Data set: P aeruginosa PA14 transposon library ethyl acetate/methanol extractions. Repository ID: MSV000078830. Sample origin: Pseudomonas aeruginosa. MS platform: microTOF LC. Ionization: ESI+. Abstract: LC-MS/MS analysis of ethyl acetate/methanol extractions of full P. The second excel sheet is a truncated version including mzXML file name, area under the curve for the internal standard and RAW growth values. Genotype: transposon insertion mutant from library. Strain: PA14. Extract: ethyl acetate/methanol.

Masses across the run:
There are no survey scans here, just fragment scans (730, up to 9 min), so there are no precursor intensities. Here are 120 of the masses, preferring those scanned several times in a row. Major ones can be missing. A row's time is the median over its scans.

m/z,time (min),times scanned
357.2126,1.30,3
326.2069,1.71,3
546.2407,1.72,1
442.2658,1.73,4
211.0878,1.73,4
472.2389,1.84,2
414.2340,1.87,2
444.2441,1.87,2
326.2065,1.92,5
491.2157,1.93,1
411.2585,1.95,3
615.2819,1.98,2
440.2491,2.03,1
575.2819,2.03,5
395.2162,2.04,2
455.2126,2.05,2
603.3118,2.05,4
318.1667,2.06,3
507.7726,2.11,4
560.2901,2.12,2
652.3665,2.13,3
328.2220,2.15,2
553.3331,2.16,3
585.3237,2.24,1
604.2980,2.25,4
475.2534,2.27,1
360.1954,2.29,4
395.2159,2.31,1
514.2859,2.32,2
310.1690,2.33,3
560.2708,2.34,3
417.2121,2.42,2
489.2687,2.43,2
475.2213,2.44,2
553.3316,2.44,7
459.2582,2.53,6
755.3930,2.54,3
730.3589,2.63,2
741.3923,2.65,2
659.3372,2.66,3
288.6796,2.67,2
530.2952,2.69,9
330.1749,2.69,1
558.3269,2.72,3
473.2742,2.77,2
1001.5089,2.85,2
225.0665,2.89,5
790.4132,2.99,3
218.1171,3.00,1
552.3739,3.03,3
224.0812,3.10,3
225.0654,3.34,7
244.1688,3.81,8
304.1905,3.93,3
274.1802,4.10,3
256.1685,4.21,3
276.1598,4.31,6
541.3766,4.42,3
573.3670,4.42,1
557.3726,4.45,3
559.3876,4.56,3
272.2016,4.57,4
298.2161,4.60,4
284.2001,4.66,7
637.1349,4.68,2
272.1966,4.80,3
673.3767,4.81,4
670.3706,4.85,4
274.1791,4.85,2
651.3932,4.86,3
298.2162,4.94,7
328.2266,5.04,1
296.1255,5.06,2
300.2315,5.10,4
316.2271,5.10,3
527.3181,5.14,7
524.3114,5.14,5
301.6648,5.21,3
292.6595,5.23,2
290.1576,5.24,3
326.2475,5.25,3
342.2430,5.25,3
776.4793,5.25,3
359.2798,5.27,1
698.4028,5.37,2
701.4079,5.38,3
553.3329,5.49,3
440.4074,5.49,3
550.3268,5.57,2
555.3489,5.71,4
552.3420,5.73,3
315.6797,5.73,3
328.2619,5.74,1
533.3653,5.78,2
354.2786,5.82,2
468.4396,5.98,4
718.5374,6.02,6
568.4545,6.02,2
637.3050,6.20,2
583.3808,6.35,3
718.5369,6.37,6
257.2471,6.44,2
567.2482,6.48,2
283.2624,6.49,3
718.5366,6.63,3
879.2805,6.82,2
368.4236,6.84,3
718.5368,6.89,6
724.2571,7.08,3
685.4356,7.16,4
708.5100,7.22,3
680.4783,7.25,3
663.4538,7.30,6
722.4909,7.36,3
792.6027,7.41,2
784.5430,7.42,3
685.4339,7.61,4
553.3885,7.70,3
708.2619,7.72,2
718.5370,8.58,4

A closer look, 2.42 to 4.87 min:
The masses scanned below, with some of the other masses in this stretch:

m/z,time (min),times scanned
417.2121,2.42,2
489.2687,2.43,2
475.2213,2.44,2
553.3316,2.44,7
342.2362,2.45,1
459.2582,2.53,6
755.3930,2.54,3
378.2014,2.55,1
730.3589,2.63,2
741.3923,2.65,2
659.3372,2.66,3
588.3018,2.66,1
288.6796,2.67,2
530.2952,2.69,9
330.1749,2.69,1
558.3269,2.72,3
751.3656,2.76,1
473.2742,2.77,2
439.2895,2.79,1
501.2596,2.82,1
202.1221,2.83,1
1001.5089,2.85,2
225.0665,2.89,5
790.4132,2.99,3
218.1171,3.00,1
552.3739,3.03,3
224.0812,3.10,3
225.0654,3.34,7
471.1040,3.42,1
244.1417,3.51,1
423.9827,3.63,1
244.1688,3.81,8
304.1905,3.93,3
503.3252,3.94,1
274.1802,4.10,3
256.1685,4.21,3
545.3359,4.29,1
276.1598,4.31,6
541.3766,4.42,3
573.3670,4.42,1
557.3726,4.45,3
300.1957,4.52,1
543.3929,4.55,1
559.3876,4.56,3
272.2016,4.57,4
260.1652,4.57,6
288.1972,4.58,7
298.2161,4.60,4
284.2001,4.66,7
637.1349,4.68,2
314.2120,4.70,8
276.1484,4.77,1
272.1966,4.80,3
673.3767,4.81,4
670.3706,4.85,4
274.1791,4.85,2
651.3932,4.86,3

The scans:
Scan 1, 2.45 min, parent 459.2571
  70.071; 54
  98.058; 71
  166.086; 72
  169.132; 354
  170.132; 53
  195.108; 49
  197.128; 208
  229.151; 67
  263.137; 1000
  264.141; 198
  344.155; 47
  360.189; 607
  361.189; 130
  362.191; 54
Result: C24H35N4O5+; most likely C24H34N4O5 as [M+H]+. No structure assigned. (p = 0.96). Likely class: Polypeptides.
Chance of each structure for C24H34N4O5 [M+H]+: CC(C)C(N)C(=O)N1CCCC1C(=O)N1CCCC1C(=O)NC(Cc1ccccc1)C(=O)O (in silico) 23% | none of these 77%

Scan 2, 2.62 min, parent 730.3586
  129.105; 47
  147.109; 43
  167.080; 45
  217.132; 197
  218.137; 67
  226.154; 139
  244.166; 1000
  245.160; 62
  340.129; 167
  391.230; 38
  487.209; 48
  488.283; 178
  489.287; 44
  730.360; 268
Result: C35H52N7O8S+; most likely C35H51N7O8S as [M+H]+. No structure assigned. (p = 0.93).
Chance of each structure for C35H51N7O8S [M+H]+: CSCCC(NC(=O)C1CCC(=O)N1)C(=O)N1CCCC1C(=O)NC(Cc1ccccc1)C(=O)N1CCCC1C(=O)NC(CCCCN)C(=O)O (in silico) 23% | none of these 77%

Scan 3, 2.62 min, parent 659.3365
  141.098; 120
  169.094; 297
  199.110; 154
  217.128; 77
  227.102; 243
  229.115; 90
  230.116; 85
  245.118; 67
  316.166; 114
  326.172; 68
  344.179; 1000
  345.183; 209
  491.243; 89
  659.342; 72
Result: Fragment formulas: 230.116 C14H16NO2+, 229.115 C5H17N4O6+, 217.128 C8H17N4O3+. C32H47N6O9+; most likely C32H46N6O9 as [M+H]+. No structure assigned. (p = 0.93).
Chance of each structure for C32H46N6O9 [M+H]+: CC(N)C(=O)N1CCCC1C(=O)NC(Cc1ccccc1)C(=O)N1CCCC1C(=O)NC(CCC(=O)O)C(=O)NC(C(=O)O)C(C)C (in silico) 23% | none of these 77%

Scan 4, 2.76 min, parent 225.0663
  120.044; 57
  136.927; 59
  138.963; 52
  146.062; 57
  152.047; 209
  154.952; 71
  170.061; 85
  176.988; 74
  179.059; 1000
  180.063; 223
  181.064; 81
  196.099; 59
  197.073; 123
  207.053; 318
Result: Assigned product ions: 207.053 C13H7N2O+, 197.073 C12H9N2O+, 179.059 C12H7N2+. C13H8N2O2, seen as [M+H]+; assigned to phenazine-1-carboxylic acid, O=C(O)c1cccc2nc3ccccc3nc12. (p = 0.92). Likely class: Diazanaphthalenes.
Chance of each structure for C13H8N2O2 [M+H]+: phenazine-1-carboxylic acid, O=C(O)c1cccc2nc3ccccc3nc12 92% | none of these 8%

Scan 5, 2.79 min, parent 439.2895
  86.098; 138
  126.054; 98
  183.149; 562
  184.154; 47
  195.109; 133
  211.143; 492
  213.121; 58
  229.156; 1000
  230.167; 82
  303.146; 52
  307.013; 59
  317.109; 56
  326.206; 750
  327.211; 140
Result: Fragments: 326.206 C16H28N3O4+, 229.156 C11H21N2O3+, 211.143 C11H19N2O2+, 195.109 C5H15N4O4+, 183.149 C10H19N2O+, 86.098 C5H12N+. C22H39N4O5+; most likely C22H38N4O5 as [M+H]+. No structure assigned. (p = 0.95). Likely class: Polypeptides.
Chance of each structure for C22H38N4O5 [M+H]+: CC(C)CC(N)C(=O)N1CCCC1C(=O)N1CCCC1C(=O)NC(CC(C)C)C(=O)O 9% | CCC(C)C(N)C(=O)N1CCCC1C(=O)N1CCCC1C(=O)NC(CC(C)C)C(=O)O (in silico) 7% | CCC(C)C(NC(=O)C1CCCN1C(=O)C1CCCN1C(=O)C(N)CC(C)C)C(=O)O (in silico) 4% | CCC(C)C(N)C(=O)N1CCCC1C(=O)N1CCCC1C(=O)NC(C(=O)O)C(C)CC (in silico) 4% | none of these 76%

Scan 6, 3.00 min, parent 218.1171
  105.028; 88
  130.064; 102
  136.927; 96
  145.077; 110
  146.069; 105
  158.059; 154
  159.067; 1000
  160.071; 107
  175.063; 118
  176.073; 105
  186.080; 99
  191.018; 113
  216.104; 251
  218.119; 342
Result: Composition C13H16NO2+; not identified further. (p = 0.92)

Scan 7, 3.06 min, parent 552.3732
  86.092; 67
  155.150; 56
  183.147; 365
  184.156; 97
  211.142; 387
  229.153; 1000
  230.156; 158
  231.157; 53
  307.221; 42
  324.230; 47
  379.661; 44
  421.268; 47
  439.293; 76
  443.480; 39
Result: C28H50N5O6+; most likely C28H49N5O6 as [M+H]+. No structure assigned. (p = 0.94).
Chance of each structure for C28H49N5O6 [M+H]+: CC(C)CC(N)C(=O)N1CCCC1C(=O)NC(CC(C)C)C(=O)N1CCCC1C(=O)NC(CC(C)C)C(=O)O 17% | CCC(C)C(N)C(=O)N1CCCC1C(=O)NC(C(=O)N1CCCC1C(=O)NC(C(=O)O)C(C)CC)C(C)CC (in silico) 16% | none of these 67%

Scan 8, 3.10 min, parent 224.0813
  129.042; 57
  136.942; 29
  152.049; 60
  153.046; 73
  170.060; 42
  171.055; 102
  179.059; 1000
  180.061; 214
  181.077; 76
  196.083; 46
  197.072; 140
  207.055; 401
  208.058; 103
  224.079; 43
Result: Fragments: 207.055 C13H7N2O+, 179.059 C12H7N2+. C13H9N3O, seen as [M+H]+; assigned to phenazine-1-carboxamide, NC(=O)c1cccc2nc3ccccc3nc12. (p = 0.93).
Chance of each structure for C13H9N3O [M+H]+: phenazine-1-carboxamide, NC(=O)c1cccc2nc3ccccc3nc12 93% | none of these 7%

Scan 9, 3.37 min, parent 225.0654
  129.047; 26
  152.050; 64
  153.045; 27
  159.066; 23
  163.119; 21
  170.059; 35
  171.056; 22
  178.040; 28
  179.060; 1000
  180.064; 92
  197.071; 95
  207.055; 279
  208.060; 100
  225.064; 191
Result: Fragment formulas: 207.055 C13H7N2O+, 197.071 C12H9N2O+, 179.060 C12H7N2+, 152.050 C11H6N+. C13H8N2O2, seen as [M+H]+; assigned to phenazine-1-carboxylic acid, O=C(O)c1cccc2nc3ccccc3nc12. (p = 0.93).
Chance of each structure for C13H8N2O2 [M+H]+: phenazine-1-carboxylic acid, O=C(O)c1cccc2nc3ccccc3nc12 93% | none of these 7%

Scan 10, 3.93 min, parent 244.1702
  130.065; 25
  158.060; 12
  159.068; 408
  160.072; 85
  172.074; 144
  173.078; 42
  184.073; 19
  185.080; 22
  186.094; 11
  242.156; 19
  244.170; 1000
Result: C16H21NO, seen as [M+H]+; assigned to HHQ, CCCCCCCc1cc(=O)c2ccccc2[nH]1. (p = 0.99). Likely class: Quinolines and derivatives.
Chance of each structure for C16H21NO [M+H]+: HHQ, CCCCCCCc1cc(=O)c2ccccc2[nH]1 99% | none of these 1%

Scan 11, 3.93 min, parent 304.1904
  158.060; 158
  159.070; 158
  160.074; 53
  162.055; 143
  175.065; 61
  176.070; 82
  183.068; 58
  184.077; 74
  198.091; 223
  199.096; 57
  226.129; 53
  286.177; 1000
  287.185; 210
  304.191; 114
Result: Composition C18H26NO3+; not identified further. (p = 1.00)

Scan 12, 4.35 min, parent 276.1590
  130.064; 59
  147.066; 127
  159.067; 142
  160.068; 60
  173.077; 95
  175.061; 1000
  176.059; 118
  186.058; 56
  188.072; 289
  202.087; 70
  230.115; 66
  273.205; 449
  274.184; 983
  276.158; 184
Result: Composition C16H22NO3+; not identified further.

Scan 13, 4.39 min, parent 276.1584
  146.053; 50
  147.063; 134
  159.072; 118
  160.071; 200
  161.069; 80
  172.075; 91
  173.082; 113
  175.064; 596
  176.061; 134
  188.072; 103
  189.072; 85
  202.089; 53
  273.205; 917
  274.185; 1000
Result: Best ion formula, uncertain: C16H22NO3+. A better scan would help confirm this. Some main peaks are unassigned, so the spectrum may be mixed.

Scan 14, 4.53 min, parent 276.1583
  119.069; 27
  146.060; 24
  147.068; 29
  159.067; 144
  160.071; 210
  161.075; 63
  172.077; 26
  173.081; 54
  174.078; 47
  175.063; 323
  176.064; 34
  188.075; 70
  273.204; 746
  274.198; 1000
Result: Best ion formula, uncertain: C16H22NO3+. Some main peaks are unassigned, so the spectrum may be mixed.

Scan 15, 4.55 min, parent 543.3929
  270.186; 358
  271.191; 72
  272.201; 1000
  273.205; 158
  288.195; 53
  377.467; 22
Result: Best ion formula, uncertain: C36H51N2O2+. (p = 0.82)

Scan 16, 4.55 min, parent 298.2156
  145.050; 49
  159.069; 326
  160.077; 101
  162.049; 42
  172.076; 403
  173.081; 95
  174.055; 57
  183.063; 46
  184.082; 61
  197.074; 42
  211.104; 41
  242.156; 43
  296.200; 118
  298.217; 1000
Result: Fragment formulas: 242.156 C16H20NO+, 172.076 C11H10NO+, 160.077 C10H10NO+. C20H28NO+; most likely C20H27NO as [M+H]+. No structure assigned. (p = 0.83). Likely class: Quinolines and derivatives.
Chance of each structure for C20H27NO [M+H]+: 2-[(Z)-undec-4-enyl]-1H-quinolin-4-one, CCCCCCC=CCCCc1cc(=O)c2ccccc2[nH]1 10% | 2-[(Z)-dec-3-enyl]-1-methylquinolin-4-one, CCCCCCC=CCCc1cc(=O)c2ccccc2n1C 3% | 3-ethyl-2-non-1-enyl-1H-quinolin-4-one, CCCCCCCC=Cc1[nH]c2ccccc2c(=O)c1CC 3% | 2-undec-3-enyl-1H-quinolin-4-one, CCCCCCCC=CCCc1cc(=O)c2ccccc2[nH]1 3% | CCCCCCCCC=CCc1cc(=O)c2ccccc2[nH]1 3% | none of these 78%

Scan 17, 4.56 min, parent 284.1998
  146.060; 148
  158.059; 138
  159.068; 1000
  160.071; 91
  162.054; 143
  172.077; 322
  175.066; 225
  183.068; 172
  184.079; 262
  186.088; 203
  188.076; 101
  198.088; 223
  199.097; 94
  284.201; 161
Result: C19H26NO+; most likely C19H25NO as [M+H]+. No structure assigned. (p = 0.82). Likely class: Quinolines and derivatives. A better scan would help confirm this.
Chance of each structure for C19H25NO [M+H]+: CCCCCCCCC=Cc1cc(=O)c2ccccc2[nH]1 (in silico) 11% | none of these 89%

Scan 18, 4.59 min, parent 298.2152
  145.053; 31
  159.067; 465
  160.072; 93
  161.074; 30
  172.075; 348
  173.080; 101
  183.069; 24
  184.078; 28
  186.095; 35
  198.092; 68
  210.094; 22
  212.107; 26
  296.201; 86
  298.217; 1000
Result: Tentatively CCCCCCCCC=CCc1cc(=O)c2ccccc2[nH]1 or a related isomer (C20H27NO, [M+H]+). (p = 0.51) Likely class: Quinolines and derivatives.

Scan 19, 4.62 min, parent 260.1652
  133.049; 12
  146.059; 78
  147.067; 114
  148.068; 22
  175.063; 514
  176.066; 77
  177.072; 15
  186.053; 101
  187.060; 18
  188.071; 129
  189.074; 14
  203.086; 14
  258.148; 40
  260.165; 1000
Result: Peaks explained: 188.071 C11H10NO2+, 146.059 C9H8NO+. C16H22NO2+; most likely C16H21NO2 as [M+H]+. No structure assigned. (p = 0.78).
Chance of each structure for C16H21NO2 [M+H]+: 2-heptyl-3-hydroxy-4(1H)-Quinolone, CCCCCCCc1nc2ccccc2c(O)c1O 39% | none of these 61%

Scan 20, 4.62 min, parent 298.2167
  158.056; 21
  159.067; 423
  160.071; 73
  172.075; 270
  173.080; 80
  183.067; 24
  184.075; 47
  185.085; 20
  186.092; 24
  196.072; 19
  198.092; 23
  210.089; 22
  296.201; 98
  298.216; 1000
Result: Tentatively CCCCCCCCC=CCc1cc(=O)c2ccccc2[nH]1 or a related isomer (C20H27NO, [M+H]+). (p = 0.52)

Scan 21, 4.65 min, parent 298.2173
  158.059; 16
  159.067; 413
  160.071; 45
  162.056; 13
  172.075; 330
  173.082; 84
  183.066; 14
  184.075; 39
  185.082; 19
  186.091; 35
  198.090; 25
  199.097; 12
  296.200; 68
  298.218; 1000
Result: Fragments: 198.090 C13H12NO+, 186.091 C12H12NO+, 184.075 C12H10NO+, 172.075 C11H10NO+. Tentatively CCCCCCCCC=CCc1cc(=O)c2ccccc2[nH]1 or a related isomer (C20H27NO, [M+H]+). (p = 0.52) Likely class: Quinolines and derivatives.

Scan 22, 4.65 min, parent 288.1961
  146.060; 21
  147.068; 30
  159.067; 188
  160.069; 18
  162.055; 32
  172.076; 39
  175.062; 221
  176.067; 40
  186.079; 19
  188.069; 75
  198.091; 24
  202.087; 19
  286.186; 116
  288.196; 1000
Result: Peaks explained: 188.069 C11H10NO2+, 172.076 C11H10NO+, 162.055 C9H8NO2+, 146.060 C9H8NO+. Composition C18H26NO2+; not identified further. (p = 1.00) Likely class: Quinolines and derivatives.

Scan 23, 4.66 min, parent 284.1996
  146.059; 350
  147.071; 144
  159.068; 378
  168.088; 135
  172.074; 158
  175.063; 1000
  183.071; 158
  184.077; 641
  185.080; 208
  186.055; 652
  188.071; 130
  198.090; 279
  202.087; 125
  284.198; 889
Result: Assigned product ions: 184.077 C12H10NO+, 146.059 C9H8NO+. C19H26NO+; most likely C19H25NO as [M+H]+. No structure assigned. Some main peaks are unassigned, so the spectrum may be mixed.

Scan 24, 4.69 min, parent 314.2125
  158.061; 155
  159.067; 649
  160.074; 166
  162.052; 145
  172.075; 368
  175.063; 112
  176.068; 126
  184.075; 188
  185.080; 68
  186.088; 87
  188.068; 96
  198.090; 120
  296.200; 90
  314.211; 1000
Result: Losses from the precursor: H2O to 296.200. Peaks explained: 184.075 C12H10NO+, 172.075 C11H10NO+, 158.061 C10H8NO+. C20H28NO2+; most likely C20H27NO2 as [M+H]+. No structure assigned. (p = 0.76)

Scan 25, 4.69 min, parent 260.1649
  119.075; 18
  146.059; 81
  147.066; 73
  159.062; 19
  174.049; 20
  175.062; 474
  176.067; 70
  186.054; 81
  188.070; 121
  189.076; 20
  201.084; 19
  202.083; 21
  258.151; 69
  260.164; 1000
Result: C16H22NO2+; most likely C16H21NO2 as [M+H]+. No structure assigned. (p = 0.77).
Chance of each structure for C16H21NO2 [M+H]+: 2-heptyl-3-hydroxy-4(1H)-Quinolone, CCCCCCCc1nc2ccccc2c(O)c1O 38% | none of these 62%

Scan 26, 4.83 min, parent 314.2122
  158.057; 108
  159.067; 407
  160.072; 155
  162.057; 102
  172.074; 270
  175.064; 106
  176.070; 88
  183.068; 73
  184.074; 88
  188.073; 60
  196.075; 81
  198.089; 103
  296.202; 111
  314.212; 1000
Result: Losses from the precursor: H2O to 296.202. C20H28NO2+; most likely C20H27NO2 as [M+H]+. No structure assigned. (p = 0.75)

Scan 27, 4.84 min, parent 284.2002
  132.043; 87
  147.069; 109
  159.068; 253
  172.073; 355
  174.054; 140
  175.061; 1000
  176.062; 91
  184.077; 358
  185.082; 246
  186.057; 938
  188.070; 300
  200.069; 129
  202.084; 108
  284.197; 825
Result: Likely calcium adduct ion: CaC13H30N3O+. (p = 0.91)

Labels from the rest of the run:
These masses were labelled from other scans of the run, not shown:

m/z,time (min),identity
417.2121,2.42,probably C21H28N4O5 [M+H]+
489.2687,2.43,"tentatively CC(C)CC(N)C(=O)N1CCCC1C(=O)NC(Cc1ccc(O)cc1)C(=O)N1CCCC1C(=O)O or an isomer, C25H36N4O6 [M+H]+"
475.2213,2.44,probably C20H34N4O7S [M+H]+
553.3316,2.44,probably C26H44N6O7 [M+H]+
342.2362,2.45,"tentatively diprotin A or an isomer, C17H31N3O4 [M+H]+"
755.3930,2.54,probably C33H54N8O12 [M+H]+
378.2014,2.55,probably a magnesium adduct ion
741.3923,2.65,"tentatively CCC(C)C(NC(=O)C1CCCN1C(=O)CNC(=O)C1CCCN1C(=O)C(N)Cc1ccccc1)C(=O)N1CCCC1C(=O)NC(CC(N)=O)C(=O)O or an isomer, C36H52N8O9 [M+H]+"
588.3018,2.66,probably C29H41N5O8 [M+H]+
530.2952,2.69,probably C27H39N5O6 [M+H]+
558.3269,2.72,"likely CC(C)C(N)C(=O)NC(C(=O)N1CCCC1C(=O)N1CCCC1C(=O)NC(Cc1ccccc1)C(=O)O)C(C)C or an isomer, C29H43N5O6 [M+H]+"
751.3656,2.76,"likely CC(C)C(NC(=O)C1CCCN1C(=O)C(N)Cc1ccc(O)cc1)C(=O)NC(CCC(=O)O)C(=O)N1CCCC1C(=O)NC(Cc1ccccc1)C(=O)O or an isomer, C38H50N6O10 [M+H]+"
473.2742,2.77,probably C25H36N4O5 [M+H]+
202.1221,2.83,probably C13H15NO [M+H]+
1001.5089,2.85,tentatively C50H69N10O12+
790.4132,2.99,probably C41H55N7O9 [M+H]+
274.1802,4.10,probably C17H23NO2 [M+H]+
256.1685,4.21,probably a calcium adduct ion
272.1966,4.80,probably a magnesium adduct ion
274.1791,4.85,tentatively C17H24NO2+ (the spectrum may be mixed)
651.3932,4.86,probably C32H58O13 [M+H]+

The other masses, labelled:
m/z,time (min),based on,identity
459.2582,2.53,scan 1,probably C24H34N4O5 [M+H]+
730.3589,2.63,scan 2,probably C35H51N7O8S [M+H]+
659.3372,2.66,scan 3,probably C32H46N6O9 [M+H]+
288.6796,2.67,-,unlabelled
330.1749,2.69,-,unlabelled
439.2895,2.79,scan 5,probably C22H38N4O5 [M+H]+
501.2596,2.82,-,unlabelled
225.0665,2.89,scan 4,"phenazine-1-carboxylic acid, C13H8N2O2 [M+H]+"
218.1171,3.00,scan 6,C13H16NO2+
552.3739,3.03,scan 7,probably C28H49N5O6 [M+H]+
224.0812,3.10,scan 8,"phenazine-1-carboxamide, C13H9N3O [M+H]+"
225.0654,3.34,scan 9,"phenazine-1-carboxylic acid, C13H8N2O2 [M+H]+"
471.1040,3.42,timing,probably [2M+Na]+ of the molecule that gives 225.0654 (phenazine-1-carboxylic acid)
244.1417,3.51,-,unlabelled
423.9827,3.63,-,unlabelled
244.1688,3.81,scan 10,"HHQ, C16H21NO [M+H]+"
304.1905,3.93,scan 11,C18H26NO3+
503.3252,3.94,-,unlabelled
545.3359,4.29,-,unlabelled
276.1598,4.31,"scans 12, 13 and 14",probably C16H22NO3+
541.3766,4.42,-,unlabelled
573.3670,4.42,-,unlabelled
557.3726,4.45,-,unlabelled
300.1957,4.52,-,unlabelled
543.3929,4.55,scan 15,tentatively C36H51N2O2+
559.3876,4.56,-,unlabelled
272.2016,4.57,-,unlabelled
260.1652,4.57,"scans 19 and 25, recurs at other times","probably C16H21NO2 [M+H]+ (perhaps background, or a peak's tail)"
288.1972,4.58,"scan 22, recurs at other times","C18H26NO2+ (perhaps background, or a peak's tail)"
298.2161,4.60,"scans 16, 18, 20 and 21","tentatively CCCCCCCCC=CCc1cc(=O)c2ccccc2[nH]1 or an isomer, C20H27NO [M+H]+"
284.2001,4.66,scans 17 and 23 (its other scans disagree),probably C19H25NO [M+H]+
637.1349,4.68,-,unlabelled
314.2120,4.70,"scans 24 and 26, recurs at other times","probably C20H27NO2 [M+H]+ (perhaps background, or a peak's tail)"
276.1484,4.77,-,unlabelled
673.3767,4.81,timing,probably [M+Na]+ of the molecule that gives 651.3932 (C32H58O13)
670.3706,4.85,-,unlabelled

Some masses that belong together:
- At 3.34 min, 2 masses probably come from one molecule, phenazine-1-carboxylic acid (C13H8N2O2): 225.0654 [M+H]+ and 471.1040 [2M+Na]+.
- At 4.86 min, 2 masses probably come from one molecule, C32H58O13: 651.3932 [M+H]+ and 673.3767 [M+Na]+.